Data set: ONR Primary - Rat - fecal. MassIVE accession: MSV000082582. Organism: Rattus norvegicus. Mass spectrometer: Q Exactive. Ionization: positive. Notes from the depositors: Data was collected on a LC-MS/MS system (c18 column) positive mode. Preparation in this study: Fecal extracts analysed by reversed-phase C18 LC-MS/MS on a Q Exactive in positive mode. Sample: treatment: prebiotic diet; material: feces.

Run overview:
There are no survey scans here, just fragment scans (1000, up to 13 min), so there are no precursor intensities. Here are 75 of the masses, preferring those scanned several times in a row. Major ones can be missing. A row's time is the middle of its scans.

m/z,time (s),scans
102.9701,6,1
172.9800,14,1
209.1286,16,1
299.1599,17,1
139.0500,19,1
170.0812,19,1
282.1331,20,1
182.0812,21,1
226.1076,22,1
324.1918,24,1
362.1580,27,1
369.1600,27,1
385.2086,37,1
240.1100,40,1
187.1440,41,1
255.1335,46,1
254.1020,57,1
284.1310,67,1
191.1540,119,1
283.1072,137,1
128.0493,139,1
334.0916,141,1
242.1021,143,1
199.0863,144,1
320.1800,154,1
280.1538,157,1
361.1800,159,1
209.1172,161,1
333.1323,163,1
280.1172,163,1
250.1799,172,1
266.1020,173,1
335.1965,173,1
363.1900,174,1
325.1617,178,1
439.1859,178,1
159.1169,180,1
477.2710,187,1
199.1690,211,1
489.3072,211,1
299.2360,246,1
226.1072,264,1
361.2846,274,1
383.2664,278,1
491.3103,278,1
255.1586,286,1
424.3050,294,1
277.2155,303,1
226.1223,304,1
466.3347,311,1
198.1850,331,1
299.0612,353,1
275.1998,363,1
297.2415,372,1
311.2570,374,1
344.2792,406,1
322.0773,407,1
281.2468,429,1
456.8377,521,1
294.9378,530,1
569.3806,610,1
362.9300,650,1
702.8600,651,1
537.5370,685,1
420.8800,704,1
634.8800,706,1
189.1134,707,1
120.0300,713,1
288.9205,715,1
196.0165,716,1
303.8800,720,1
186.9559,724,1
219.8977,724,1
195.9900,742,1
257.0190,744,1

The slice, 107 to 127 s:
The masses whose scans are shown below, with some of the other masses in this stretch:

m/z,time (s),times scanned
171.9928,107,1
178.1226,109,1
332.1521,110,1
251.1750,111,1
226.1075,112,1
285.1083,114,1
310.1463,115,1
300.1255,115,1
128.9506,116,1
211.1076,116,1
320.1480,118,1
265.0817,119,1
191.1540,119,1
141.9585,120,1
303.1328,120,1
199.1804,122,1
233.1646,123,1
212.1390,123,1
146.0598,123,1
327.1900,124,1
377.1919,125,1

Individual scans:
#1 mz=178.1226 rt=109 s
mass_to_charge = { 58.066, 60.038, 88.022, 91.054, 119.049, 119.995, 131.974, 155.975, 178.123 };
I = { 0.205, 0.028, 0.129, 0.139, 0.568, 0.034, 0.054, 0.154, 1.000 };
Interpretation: Composition C11H16NO+; not identified further. Confidence 1.00.
Annotated peaks: 58.066 C3H8N+ (loss of C8H8O) | 91.054 C7H7+ (loss of C4H9NO) | 119.049 C8H7O+ (loss of C3H9N) | 178.123 C11H16NO+ (precursor)
Ranked candidates for C11H16NO [M]+: 0.23 trimethyl(phenacyl)azanium, C[N+](C)(C)CC(=O)c1ccccc1 | 0.18 (3-formylphenyl)methyl-trimethylazanium, C[N+](C)(C)Cc1cccc(C=O)c1 | 0.17 (2-formylphenyl)methyl-trimethylazanium, C[N+](C)(C)Cc1ccccc1C=O | 0.04 (4-formylphenyl)methyl-trimethylazanium, C[N+](C)(C)Cc1ccc(C=O)cc1 | 0.38 other

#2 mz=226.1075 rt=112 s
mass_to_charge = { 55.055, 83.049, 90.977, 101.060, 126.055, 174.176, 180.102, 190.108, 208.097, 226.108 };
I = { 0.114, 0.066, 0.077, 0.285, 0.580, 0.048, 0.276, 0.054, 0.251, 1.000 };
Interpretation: Ion C11H16NO4+, likely [M+H]+ of C11H15NO4; structure open. Confidence 0.90.
Annotated peaks: 55.055 C4H7+ (loss of C7H9NO4) | 83.049 C5H7O+ (loss of C6H9NO3) | 101.060 C5H9O2+ (loss of C6H7NO2) | 126.055 C6H8NO2+ (loss of C5H8O2) | 180.102 C10H14NO2+ (loss of CH2O2) | 208.097 C11H14NO3+ (loss of H2O) | 226.108 C11H16NO4+ (precursor)
Ranked candidates for C11H15NO4 [M+H]+: 0.16 5-(3-hydroxy-2-methyl-4-oxo-1-pyridinyl)pentanoic acid, Cc1c(O)c(=O)ccn1CCCCC(=O)O | 0.06 Cc1cc(O)cc(=O)n1CCCCC(=O)O (in silico) | 0.78 other

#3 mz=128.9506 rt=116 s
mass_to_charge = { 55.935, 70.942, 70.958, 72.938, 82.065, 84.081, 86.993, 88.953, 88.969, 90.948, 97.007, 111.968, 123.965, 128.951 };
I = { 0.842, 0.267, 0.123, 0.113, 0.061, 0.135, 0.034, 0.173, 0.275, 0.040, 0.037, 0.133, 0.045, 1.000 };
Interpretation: Reads as inorganic or metal-containing ion. Confidence 0.80.

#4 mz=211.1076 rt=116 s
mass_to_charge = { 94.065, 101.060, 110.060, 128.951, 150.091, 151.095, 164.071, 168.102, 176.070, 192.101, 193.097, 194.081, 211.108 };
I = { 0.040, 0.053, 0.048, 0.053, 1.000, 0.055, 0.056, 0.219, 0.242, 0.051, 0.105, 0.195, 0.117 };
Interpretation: Ion C10H15N2O3+, likely [M+H]+ of C10H14N2O3; structure open. Confidence 0.97.
Annotated peaks: 94.065 C6H8N+ (loss of C4H7NO3) | 101.060 C5H9O2+ (loss of C5H6N2O) | 110.060 C6H8NO+ (loss of C4H7NO2) | 150.091 C9H12NO+ (loss of CH3NO2) | 164.071 C9H10NO2+ (loss of CH5NO) | 168.102 C9H14NO2+ (loss of HNCO) | 176.070 C10H10NO2+ (loss of H2O + NH3) | 193.097 C10H13N2O2+ (loss of H2O) | 194.081 C10H12NO3+ (loss of NH3) | 211.108 C10H15N2O3+ (precursor)
Ranked candidates for C10H14N2O3 [M+H]+: 0.10 NC(=O)c1ccn(CCCCC(=O)O)c1 (in silico) | 0.90 other

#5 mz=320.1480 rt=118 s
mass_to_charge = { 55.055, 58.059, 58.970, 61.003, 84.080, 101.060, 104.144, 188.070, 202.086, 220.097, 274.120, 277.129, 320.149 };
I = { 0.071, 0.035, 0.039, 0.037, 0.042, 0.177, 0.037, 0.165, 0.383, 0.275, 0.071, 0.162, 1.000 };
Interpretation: Best ion formula, uncertain: C17H22NO5+. Confidence 0.60.
Annotated peaks: 55.055 C4H7+ | 84.080 C5H10N+ | 101.060 C5H9O2+ | 188.070 C11H10NO2+ (loss of C6H12O3) | 202.086 C12H12NO2+ (loss of C5H10O3) | 220.097 C12H14NO3+ (loss of C5H8O2) | 274.120 C16H18O4+• | 320.149 C17H22NO5+ (precursor)

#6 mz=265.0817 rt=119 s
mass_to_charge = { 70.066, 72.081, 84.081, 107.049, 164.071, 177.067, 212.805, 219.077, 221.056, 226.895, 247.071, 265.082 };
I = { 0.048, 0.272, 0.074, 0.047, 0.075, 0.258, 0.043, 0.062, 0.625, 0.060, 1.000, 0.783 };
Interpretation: Best ion formula, uncertain: C12H13N2O5+. Confidence 0.64.
Annotated peaks: 70.066 C4H8N+ (loss of C8H5NO5) | 107.049 C7H7O+ (loss of C5H6N2O4) | 164.071 C9H10NO2+ (loss of C3H3NO3) | 177.067 C9H9N2O2+ (loss of C3H4O3) | 219.077 C11H11N2O3+ (loss of CH2O2) | 221.056 C10H9N2O4+ (loss of C2H4O) | 247.071 C12H11N2O4+ (loss of H2O) | 265.082 C12H13N2O5+ (precursor)

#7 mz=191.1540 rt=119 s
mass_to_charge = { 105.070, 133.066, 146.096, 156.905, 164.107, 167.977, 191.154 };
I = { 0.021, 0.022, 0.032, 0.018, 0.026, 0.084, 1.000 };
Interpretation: Losses from the precursor: C2H7N to 146.096. By mass alone: 146.096 C10H12N+, 105.070 C8H9+. No formula scored well. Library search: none.

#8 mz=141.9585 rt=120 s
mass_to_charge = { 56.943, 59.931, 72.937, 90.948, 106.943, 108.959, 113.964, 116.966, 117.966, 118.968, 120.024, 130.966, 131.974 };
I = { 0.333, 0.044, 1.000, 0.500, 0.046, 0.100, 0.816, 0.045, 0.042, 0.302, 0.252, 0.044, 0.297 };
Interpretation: Reads as inorganic or metal-containing ion. Confidence 0.80.

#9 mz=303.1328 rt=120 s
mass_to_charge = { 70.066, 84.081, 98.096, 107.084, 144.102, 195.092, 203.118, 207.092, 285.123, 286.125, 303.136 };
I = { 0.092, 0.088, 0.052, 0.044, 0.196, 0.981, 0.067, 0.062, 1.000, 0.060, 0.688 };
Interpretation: Tentatively Aspergillspin B, OCC(O)C(O)CC(O)c1nccc2c1[nH]c1ccccc12 (C16H18N2O4, [M+H]+). Confidence 0.54.
Annotated peaks: 70.066 C4H8N+ | 84.081 C5H10N+ | 98.096 C6H12N+ | 144.102 C7H14NO2+ (loss of C9H5NO2) | 195.092 C13H11N2+ (loss of C3H8O4) | 203.118 C12H15N2O+ (loss of C4H4O3) | 207.092 C14H11N2+ | 285.123 C16H17N2O3+ (loss of H2O) | 303.136 C16H19N2O4+ (precursor)
Ranked candidates for C16H18N2O4 [M+H]+: 0.54 Aspergillspin B, OCC(O)C(O)CC(O)c1nccc2c1[nH]c1ccccc12 | 0.46 other

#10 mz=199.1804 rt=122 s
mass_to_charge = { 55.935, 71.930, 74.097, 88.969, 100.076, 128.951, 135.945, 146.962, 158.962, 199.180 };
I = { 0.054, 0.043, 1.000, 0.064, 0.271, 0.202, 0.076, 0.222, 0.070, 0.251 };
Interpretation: Ion C11H23N2O+, likely [M+H]+ of C11H22N2O; structure open. Confidence 0.98.
Annotated peaks: 74.097 C4H12N+ (loss of C7H11NO) | 100.076 C5H10NO+ (loss of C6H13N) | 199.180 C11H23N2O+ (precursor)
Ranked candidates for C11H22N2O [M+H]+: 0.18 3-cyclohexyl-1,1-diethylurea, CCN(CC)C(=O)NC1CCCCC1 | 0.82 other

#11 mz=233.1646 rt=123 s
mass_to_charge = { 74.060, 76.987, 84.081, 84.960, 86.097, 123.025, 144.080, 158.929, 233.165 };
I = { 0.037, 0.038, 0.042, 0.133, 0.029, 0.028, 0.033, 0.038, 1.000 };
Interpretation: Best ion formula, uncertain: C14H21N2O+. This ion alone may not settle the call.

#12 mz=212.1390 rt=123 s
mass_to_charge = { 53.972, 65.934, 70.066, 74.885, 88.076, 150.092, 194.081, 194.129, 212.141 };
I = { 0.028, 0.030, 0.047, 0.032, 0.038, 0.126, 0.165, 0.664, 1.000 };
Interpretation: Best ion formula, uncertain: C10H18N3O2+. Confidence 0.83.
Annotated peaks: 70.066 C4H8N+ (loss of C6H10N2O2) | 88.076 C4H10NO+ (loss of C6H8N2O) | 150.092 C9H12NO+ (loss of CH6N2O) | 194.129 C10H16N3O+ (loss of H2O) | 212.141 C10H18N3O2+ (precursor)

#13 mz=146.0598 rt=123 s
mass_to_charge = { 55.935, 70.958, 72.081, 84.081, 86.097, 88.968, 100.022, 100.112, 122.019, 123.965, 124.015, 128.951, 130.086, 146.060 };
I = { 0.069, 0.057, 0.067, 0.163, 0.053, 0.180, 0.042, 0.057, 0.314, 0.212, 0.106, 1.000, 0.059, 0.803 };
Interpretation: Composition C9H8NO+; not identified further. This scan alone may not settle the call. Some main peaks are unassigned, so the spectrum may be mixed.

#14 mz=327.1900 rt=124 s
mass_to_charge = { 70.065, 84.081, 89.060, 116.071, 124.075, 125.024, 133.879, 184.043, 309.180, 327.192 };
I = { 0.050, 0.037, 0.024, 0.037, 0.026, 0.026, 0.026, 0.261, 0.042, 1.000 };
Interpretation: Losses from the precursor: H2O to 309.180. By mass alone: 125.024 C6H5O3+, 116.071 C5H10NO2+, 89.060 C4H9O2+, 84.081 C5H10N+, 70.065 C4H8N+. No formula scored well. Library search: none.

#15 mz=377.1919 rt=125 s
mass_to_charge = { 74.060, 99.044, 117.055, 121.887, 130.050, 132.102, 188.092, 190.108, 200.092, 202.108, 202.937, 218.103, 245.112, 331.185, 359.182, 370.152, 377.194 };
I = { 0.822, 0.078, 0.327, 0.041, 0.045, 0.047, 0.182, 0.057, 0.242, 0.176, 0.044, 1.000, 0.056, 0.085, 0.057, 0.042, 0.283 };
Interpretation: Ion C16H29N2O8+, likely [M+H]+ of C16H28N2O8; structure open. Confidence 0.79.
Annotated peaks: 74.060 C3H8NO+ | 99.044 C5H7O2+ | 117.055 C5H9O3+ | 130.050 C5H8NO3+ | 132.102 C6H14NO2+ | 188.092 C8H14NO4+ (loss of C8H15NO4) | 190.108 C8H16NO4+ (loss of C8H13NO4) | 200.092 C9H14NO4+ (loss of C7H15NO4) | 202.108 C9H16NO4+ (loss of C7H13NO4) | 218.103 C9H16NO5+ (loss of C7H13NO3) | 331.185 C15H27N2O6+ (loss of CH2O2) | 359.182 C16H27N2O7+ (loss of H2O) | 377.194 C16H29N2O8+ (precursor)

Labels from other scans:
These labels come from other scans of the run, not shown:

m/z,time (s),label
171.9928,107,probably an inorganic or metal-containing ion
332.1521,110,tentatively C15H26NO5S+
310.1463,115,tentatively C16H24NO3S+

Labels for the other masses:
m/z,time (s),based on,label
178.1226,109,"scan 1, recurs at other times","C11H16NO+ (perhaps background, or a peak's tail)"
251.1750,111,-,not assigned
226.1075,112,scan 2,probably C11H15NO4 [M+H]+
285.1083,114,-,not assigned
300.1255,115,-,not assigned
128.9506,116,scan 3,probably an inorganic or metal-containing ion
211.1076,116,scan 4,probably C10H14N2O3 [M+H]+
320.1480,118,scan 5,tentatively C17H22NO5+
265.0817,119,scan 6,tentatively C12H13N2O5+
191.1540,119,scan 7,not assigned
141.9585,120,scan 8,probably an inorganic or metal-containing ion
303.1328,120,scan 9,"tentatively Aspergillspin B, C16H18N2O4 [M+H]+"
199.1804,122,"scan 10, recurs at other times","probably C11H22N2O [M+H]+ (perhaps background, or a peak's tail)"
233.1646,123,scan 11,tentatively C14H21N2O+
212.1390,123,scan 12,tentatively C10H18N3O2+
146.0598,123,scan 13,probably C9H8NO+ (the spectrum may be mixed)
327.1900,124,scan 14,not assigned
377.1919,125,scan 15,probably C16H28N2O8 [M+H]+